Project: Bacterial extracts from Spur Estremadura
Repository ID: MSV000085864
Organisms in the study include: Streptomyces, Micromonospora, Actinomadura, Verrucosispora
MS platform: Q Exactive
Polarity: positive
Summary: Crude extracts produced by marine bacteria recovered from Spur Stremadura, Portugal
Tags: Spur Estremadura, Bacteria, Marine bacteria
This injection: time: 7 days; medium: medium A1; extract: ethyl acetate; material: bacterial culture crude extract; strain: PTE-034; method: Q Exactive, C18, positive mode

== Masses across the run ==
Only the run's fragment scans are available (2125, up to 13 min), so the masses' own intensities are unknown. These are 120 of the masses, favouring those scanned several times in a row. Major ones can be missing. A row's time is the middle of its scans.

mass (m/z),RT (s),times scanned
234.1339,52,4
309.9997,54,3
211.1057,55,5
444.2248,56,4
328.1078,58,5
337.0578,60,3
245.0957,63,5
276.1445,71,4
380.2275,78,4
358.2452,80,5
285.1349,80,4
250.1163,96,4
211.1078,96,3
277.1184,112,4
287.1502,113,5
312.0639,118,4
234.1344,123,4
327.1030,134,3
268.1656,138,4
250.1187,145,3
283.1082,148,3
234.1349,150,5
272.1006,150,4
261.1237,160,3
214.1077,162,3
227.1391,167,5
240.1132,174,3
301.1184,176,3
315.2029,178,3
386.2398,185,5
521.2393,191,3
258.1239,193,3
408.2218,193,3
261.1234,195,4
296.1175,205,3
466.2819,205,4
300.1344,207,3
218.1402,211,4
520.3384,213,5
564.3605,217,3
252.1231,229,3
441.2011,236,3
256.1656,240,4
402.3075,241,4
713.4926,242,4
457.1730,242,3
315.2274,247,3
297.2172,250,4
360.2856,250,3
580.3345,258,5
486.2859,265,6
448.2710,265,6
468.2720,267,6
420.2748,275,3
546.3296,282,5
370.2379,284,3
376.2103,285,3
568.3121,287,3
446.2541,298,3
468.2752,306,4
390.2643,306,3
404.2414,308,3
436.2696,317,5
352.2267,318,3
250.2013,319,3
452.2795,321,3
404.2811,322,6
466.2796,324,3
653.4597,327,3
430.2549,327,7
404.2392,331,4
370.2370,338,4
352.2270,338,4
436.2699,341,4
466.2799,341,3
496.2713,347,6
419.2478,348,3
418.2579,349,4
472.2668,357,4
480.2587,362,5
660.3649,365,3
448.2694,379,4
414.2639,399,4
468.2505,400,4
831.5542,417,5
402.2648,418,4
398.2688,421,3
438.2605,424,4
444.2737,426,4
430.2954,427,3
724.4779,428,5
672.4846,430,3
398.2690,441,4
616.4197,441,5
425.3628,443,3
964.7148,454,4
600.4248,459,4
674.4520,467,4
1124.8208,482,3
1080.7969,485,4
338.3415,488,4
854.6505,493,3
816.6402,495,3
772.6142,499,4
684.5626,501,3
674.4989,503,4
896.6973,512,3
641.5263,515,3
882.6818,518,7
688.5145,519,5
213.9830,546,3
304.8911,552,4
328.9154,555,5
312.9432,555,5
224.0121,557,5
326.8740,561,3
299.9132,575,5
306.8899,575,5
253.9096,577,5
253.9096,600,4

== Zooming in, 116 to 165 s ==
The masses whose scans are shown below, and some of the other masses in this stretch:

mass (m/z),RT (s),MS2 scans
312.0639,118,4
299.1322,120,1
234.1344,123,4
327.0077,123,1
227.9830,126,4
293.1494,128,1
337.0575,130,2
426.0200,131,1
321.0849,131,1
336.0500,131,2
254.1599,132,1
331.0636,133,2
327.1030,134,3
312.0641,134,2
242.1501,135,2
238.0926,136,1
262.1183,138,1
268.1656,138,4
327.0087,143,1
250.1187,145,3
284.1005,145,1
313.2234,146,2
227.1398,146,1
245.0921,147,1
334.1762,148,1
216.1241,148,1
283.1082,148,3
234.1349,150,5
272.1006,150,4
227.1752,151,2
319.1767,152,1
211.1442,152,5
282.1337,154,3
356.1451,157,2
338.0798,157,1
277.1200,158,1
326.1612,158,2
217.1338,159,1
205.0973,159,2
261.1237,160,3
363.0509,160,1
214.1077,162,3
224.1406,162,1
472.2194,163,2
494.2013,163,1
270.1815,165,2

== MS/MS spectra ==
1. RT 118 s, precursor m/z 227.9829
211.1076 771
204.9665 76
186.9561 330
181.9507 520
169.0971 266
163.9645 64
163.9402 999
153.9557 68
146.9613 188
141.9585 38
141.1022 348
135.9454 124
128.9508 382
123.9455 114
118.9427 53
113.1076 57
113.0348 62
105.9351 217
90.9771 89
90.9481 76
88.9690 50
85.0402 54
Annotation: Likely inorganic or metal-containing ion. Estimated probability 0.80.

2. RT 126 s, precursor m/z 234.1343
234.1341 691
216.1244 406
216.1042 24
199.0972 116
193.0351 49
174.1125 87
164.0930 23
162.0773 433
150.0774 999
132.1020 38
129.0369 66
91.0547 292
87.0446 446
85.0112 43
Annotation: Ion C11H16N5O+, likely [M+H]+ of C11H15N5O; structure open. Estimated probability 0.93. Class: Imidazopyrimidines.
Assigned peaks:
- m/z 234.1341 precursor
- m/z 216.1244 C11H14N5+ (H2O lost)
- m/z 199.0972 C11H11N4+ (H2O + NH3 lost)
- m/z 162.0773 C7H8N5+ (C4H8O lost)
- m/z 150.0774 C6H8N5+ (C5H8O lost)
- m/z 91.0547 C7H7+

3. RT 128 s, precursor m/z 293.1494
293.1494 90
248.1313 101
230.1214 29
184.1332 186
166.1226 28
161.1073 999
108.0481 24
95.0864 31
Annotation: Losses from the precursor: C5H8O4 to 161.1073. Ranked ion formulas (unconfirmed): C15H21N2O4+, score 0.81. The first would be C15H20N2O4 as [M+H]+. Assuming C15H21N2O4+: peaks explained: 184.1332 C10H18NO2+, 161.1073 C10H13N2+.

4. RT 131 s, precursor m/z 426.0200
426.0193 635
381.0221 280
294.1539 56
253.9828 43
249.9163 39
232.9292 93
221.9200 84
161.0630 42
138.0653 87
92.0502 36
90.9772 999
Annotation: Likely inorganic or metal-containing ion. Estimated probability 0.80.

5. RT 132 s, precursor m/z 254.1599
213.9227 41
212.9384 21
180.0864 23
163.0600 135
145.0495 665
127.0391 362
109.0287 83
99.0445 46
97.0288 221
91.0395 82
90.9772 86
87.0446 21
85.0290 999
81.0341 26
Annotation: Ion C10H24NO6+, likely [M+NH4]+ of C10H20O6; structure open. Estimated probability 0.99.
Structure candidates for C10H20O6 [M+NH4]+, most likely first:
- Butyl-a-glucopyranoside, CCCCOC1OC(CO)C(O)C(O)C1O: 15%
- 2-butan-2-yloxy-6-(hydroxymethyl)oxane-3,4,5-triol, CCC(C)OC1OC(CO)C(O)C(O)C1O: 9%
- 2-(hydroxymethyl)-6-(2-methylpropoxy)oxane-3,4,5-triol, CC(C)COC1OC(CO)C(O)C(O)C1O: 7%
- n-butyl-beta-d-fructopyranoside, CCCCOC1(CO)OCC(O)C(O)C1O: 3%
- other: 66%
Assigned peaks:
- m/z 127.0391 C6H7O3+
- m/z 109.0287 C6H5O2+
- m/z 99.0445 C5H7O2+
- m/z 97.0288 C5H5O2+
- m/z 91.0395 C3H7O3+
- m/z 85.0290 C4H5O2+

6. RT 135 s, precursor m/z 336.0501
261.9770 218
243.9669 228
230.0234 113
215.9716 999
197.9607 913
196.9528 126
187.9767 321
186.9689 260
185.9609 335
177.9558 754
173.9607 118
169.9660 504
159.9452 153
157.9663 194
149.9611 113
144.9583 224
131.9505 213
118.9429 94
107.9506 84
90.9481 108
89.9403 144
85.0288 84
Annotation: Likely inorganic or metal-containing ion. Estimated probability 0.80.

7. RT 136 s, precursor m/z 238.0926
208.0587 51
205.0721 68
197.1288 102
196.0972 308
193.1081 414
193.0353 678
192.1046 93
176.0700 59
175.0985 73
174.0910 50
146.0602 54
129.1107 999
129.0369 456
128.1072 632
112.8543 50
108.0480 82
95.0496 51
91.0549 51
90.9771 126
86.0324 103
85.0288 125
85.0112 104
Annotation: Losses from the precursor: C2H7N to 193.0353. Fragments with one fitting formula: 85.0288 C4H5O2+.

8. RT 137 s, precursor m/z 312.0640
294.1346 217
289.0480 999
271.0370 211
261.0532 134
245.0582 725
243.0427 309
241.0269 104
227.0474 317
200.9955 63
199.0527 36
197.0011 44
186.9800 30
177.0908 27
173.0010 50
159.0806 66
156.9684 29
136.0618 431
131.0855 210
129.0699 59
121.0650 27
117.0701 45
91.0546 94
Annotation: Fragments with one fitting formula: 131.0855 C10H11+, 129.0699 C10H9+, 91.0546 C7H7+.

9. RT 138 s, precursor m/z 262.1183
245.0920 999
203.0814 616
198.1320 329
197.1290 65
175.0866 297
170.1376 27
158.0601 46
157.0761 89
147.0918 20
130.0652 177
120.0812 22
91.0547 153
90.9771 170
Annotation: Composition C13H16N3O3+; not identified further. Estimated probability 1.00.
Assigned peaks:
- m/z 245.0920 C13H13N2O3+ (NH3 lost)
- m/z 203.0814 C11H11N2O2+ (C2H5NO lost)
- m/z 175.0866 C10H11N2O+ (C3H5NO2 lost)
- m/z 158.0601 C10H8NO+
- m/z 157.0761 C10H9N2+
- m/z 130.0652 C9H8N+
- m/z 91.0547 C7H7+

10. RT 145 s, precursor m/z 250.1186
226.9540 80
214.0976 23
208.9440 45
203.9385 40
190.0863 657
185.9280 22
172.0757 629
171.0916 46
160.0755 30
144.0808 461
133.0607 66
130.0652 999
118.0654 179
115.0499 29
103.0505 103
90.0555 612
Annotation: Ion C12H16N3O3+, likely [M+H]+ of C12H15N3O3; structure open. Estimated probability 0.90. Class: Indoles and derivatives.
Assigned peaks:
- m/z 190.0863 C11H12NO2+ (CH4N2O lost)
- m/z 172.0757 C11H10NO+ (CH6N2O2 lost)
- m/z 171.0916 C11H11N2+ (CH5NO3 lost)
- m/z 144.0808 C10H10N+
- m/z 133.0607 C4H9N2O3+
- m/z 130.0652 C9H8N+
- m/z 118.0654 C8H8N+
- m/z 103.0505 C3H7N2O2+
- m/z 90.0555 C3H8NO2+

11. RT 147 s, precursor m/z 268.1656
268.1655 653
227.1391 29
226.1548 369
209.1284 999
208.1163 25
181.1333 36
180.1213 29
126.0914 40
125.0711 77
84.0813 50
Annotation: Composition C13H22N3O3+; not identified further. Estimated probability 1.00. Class: Carboxylic acids and derivatives.
Assigned peaks:
- m/z 268.1655 precursor
- m/z 226.1548 C11H20N3O2+ (C2H2O lost)
- m/z 209.1284 C11H17N2O2+ (C2H5NO lost)
- m/z 125.0711 C6H9N2O+
- m/z 84.0813 C5H10N+

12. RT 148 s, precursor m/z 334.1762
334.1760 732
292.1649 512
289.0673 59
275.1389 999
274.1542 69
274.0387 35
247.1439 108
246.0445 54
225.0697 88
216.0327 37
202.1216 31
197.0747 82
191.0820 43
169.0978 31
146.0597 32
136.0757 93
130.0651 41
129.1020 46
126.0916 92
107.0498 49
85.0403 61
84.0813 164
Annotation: Ion C17H24N3O4+, likely [M+H]+ of C17H23N3O4; structure open. Estimated probability 0.91. Class: Carboxylic acids and derivatives.
Assigned peaks:
- m/z 334.1760 precursor
- m/z 292.1649 C15H22N3O3+ (C2H2O lost)
- m/z 275.1389 C15H19N2O3+ (C2H5NO lost)
- m/z 274.1542 C15H20N3O2+ (C2H4O2 lost)
- m/z 247.1439 C14H19N2O2+ (C3H5NO2 lost)
- m/z 191.0820 C10H11N2O2+
- m/z 136.0757 C8H10NO+
- m/z 130.0651 C9H8N+
- m/z 129.1020 C6H13N2O+
- m/z 126.0916 C7H12NO+
- m/z 107.0498 C7H7O+
- m/z 85.0403 C3H5N2O+
- m/z 84.0813 C5H10N+

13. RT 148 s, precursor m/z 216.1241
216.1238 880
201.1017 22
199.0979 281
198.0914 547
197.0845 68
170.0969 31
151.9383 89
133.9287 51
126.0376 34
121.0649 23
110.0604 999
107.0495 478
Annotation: Best ion formula, uncertain: C11H14N5+. Another ion of the same compound would help confirm this.

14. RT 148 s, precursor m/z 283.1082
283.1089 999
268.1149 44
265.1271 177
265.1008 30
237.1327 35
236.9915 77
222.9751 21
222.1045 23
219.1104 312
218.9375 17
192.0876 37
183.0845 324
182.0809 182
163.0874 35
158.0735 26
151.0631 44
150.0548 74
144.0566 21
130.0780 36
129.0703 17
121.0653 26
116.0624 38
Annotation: Best ion formula, uncertain: C11H20N2NaO3S+. A better scan would help confirm this. Estimated probability 0.69.
Assigned peaks:
- m/z 283.1089 precursor
- m/z 219.1104 C10H16N2NaO2+ (CH4OS lost)
- m/z 183.0845 C10H15OS+
- m/z 182.0809 C9H12NO3+
- m/z 163.0874 C9H11N2O+
- m/z 151.0631 C8H9NO2+•
- m/z 150.0548 C8H8NO2+
- m/z 130.0780 C10H10+•
- m/z 129.0703 C10H9+
- m/z 121.0653 C8H9O+
- m/z 116.0624 C9H8+•

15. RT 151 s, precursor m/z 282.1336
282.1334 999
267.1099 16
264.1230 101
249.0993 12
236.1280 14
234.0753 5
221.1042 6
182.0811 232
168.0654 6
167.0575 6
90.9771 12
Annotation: Ion C14H20NO5+, likely [M+H]+ of C14H19NO5; structure open. Estimated probability 0.81.
Assigned peaks:
- m/z 282.1334 precursor
- m/z 264.1230 C14H18NO4+ (H2O lost)
- m/z 236.1280 C13H18NO3+ (CH2O2 lost)
- m/z 182.0811 C9H12NO3+

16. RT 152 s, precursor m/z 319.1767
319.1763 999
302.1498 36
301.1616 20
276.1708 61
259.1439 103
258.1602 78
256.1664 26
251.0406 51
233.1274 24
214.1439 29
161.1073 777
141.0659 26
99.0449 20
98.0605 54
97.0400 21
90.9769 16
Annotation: Ion C16H23N4O3+, likely [M+H]+ of C16H22N4O3; structure open. Estimated probability 0.83.
Assigned peaks:
- m/z 319.1763 precursor
- m/z 302.1498 C16H20N3O3+ (NH3 lost)
- m/z 276.1708 C15H22N3O2+ (HNCO lost)
- m/z 259.1439 C15H19N2O2+ (CH4N2O lost)
- m/z 258.1602 C15H20N3O+ (CH3NO2 lost)
- m/z 161.1073 C10H13N2+
- m/z 98.0605 C5H8NO+

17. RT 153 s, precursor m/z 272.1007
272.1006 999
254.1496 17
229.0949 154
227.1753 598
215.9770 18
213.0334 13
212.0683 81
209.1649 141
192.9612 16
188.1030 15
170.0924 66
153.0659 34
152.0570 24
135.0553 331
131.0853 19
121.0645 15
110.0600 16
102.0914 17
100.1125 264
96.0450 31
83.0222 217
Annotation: Elutes with scan 10, and the two masses fit one molecule, C12H15N3O3, as [M+H]+ there and [M+Na]+ here. So this ion is probably C12H15N3NaO3+.

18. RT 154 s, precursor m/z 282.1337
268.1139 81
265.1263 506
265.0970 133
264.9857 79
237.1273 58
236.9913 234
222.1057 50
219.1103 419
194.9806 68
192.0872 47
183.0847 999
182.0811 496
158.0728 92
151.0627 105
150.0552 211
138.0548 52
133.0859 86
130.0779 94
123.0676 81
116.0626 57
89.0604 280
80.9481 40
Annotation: Composition C14H20NO5+; not identified further. A better scan would help confirm this. Much of the strong signal is not assigned to this ion.

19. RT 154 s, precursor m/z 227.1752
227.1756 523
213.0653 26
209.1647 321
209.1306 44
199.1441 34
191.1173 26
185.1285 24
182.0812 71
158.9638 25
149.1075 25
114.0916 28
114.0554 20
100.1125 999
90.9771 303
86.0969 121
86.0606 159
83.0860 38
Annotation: [M+H]+ of C12H22N2O2; best candidate, uncertain: 1,8-diazacyclotetradecane-2,7-dione, O=C1CCCCC(=O)NCCCCCCN1. Estimated probability 0.62.
Structure candidates for C12H22N2O2 [M+H]+, most likely first:
- 1,8-diazacyclotetradecane-2,7-dione, O=C1CCCCC(=O)NCCCCCCN1: 62%
- other: 38%
Assigned peaks:
- m/z 227.1756 precursor
- m/z 209.1647 C12H21N2O+ (H2O lost)
- m/z 100.1125 C6H14N+
- m/z 86.0969 C5H12N+
- m/z 86.0606 C4H8NO+

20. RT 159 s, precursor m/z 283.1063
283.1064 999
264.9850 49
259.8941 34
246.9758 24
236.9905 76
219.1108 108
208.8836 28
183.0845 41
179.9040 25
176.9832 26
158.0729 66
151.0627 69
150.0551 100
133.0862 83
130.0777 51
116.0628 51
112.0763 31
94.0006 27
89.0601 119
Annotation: [M+Na]+ of C14H16N2O3; a weak lead is cyclo(tyrosyl-prolyl), O=C1NC(Cc2ccc(O)cc2)C(=O)N2CCCC12 or something close to it. Estimated probability 0.56. Class: Carboxylic acids and derivatives. A better scan would help confirm this.
Structure candidates for C14H16N2O3 [M+Na]+, most likely first:
- cyclo(tyrosyl-prolyl), O=C1NC(Cc2ccc(O)cc2)C(=O)N2CCCC12: 31%
- other: 69%
Assigned peaks:
- m/z 283.1064 precursor
- m/z 158.0729 C11H10O+•
- m/z 151.0627 C8H9NO2+•
- m/z 150.0551 C8H8NO2+
- m/z 130.0777 C10H10+•
- m/z 116.0628 C9H8+•
- m/z 112.0763 C6H10NO+

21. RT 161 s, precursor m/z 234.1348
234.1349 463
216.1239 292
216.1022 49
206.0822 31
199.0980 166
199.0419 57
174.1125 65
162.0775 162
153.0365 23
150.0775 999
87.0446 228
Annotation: Ion C11H16N5O+, likely [M+H]+ of C11H15N5O; structure open. Estimated probability 0.95. Class: Imidazopyrimidines.
Assigned peaks:
- m/z 234.1349 precursor
- m/z 216.1239 C11H14N5+ (H2O lost)
- m/z 199.0980 C11H11N4+ (H2O + NH3 lost)
- m/z 162.0775 C7H8N5+ (C4H8O lost)
- m/z 150.0775 C6H8N5+ (C5H8O lost)

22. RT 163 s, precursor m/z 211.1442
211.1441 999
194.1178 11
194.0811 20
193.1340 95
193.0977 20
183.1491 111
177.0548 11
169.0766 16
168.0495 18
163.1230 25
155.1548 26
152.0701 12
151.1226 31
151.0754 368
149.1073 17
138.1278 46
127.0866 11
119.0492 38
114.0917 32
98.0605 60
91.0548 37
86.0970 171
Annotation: Composition C11H19N2O2+; not identified further. Estimated probability 1.00.
Assigned peaks:
- m/z 211.1441 precursor
- m/z 193.1340 C11H17N2O+ (H2O lost)
- m/z 183.1491 C10H19N2O+ (CO lost)
- m/z 163.1230 C10H15N2+ (CH4O2 lost)
- m/z 155.1548 C9H19N2+ (C2O2 lost)
- m/z 151.1226 C9H15N2+ (C2H4O2 lost)
- m/z 151.0754 C9H11O2+ (C2H8N2 lost)
- m/z 149.1073 C9H13N2+ (C2H6O2 lost)
- m/z 138.1278 C9H16N+ (C2H3NO2 lost)
- m/z 119.0492 C8H7O+
- m/z 114.0917 C6H12NO+ (C5H7NO lost)
- m/z 98.0605 C5H8NO+
- m/z 91.0548 C7H7+
- m/z 86.0970 C5H12N+

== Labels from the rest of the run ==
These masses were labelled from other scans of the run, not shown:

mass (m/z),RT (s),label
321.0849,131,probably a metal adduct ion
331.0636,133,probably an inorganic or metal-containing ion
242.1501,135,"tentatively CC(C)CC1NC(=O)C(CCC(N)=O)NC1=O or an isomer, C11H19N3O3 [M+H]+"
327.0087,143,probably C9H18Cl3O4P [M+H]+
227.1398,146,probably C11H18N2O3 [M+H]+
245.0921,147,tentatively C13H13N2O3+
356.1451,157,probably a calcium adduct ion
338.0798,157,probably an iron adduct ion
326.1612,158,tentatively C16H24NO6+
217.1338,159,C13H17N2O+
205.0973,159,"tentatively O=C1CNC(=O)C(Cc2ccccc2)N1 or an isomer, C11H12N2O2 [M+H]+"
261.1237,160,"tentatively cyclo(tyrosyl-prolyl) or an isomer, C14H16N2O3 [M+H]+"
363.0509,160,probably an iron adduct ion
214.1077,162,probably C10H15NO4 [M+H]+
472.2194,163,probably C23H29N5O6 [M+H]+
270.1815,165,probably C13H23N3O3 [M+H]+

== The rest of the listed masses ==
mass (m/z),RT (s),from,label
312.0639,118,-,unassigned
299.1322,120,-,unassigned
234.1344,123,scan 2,probably C11H15N5O [M+H]+
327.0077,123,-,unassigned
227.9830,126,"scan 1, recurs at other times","probably an inorganic or metal-containing ion (perhaps background, or a peak's tail)"
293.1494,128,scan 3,unassigned
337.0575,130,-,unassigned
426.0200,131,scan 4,probably an inorganic or metal-containing ion
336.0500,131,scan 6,probably an inorganic or metal-containing ion
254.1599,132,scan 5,probably C10H20O6 [M+NH4]+
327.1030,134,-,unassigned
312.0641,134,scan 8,unassigned
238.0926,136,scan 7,unassigned
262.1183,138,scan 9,C13H16N3O3+
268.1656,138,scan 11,C13H22N3O3+
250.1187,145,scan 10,probably C12H15N3O3 [M+H]+
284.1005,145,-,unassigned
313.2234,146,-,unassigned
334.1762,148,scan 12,probably C17H23N3O4 [M+H]+
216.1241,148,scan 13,tentatively C11H14N5+
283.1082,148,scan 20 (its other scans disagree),"tentatively cyclo(tyrosyl-prolyl) or an isomer, C14H16N2O3 [M+Na]+"
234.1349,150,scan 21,probably C11H15N5O [M+H]+
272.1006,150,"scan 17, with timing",probably [M+Na]+ of the molecule that gives 250.1187 (C12H15N3O3)
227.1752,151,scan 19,"tentatively 1,8-diazacyclotetradecane-2,7-dione, C12H22N2O2 [M+H]+, usually a lab contaminant"
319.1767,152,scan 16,probably C16H22N4O3 [M+H]+
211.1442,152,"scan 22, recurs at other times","C11H19N2O2+ (perhaps background, or a peak's tail)"
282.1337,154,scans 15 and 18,probably C14H19NO5 [M+H]+
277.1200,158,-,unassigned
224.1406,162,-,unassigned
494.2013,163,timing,probably [M+Na]+ of the molecule that gives 472.2194 (C23H29N5O6)

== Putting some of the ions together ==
- At 145 s, 2 masses probably come from one molecule, C12H15N3O3: 250.1187 [M+H]+ and 272.1006 [M+Na]+.
- At 163 s, 2 masses probably come from one molecule, C23H29N5O6: 472.2194 [M+H]+ and 494.2013 [M+Na]+.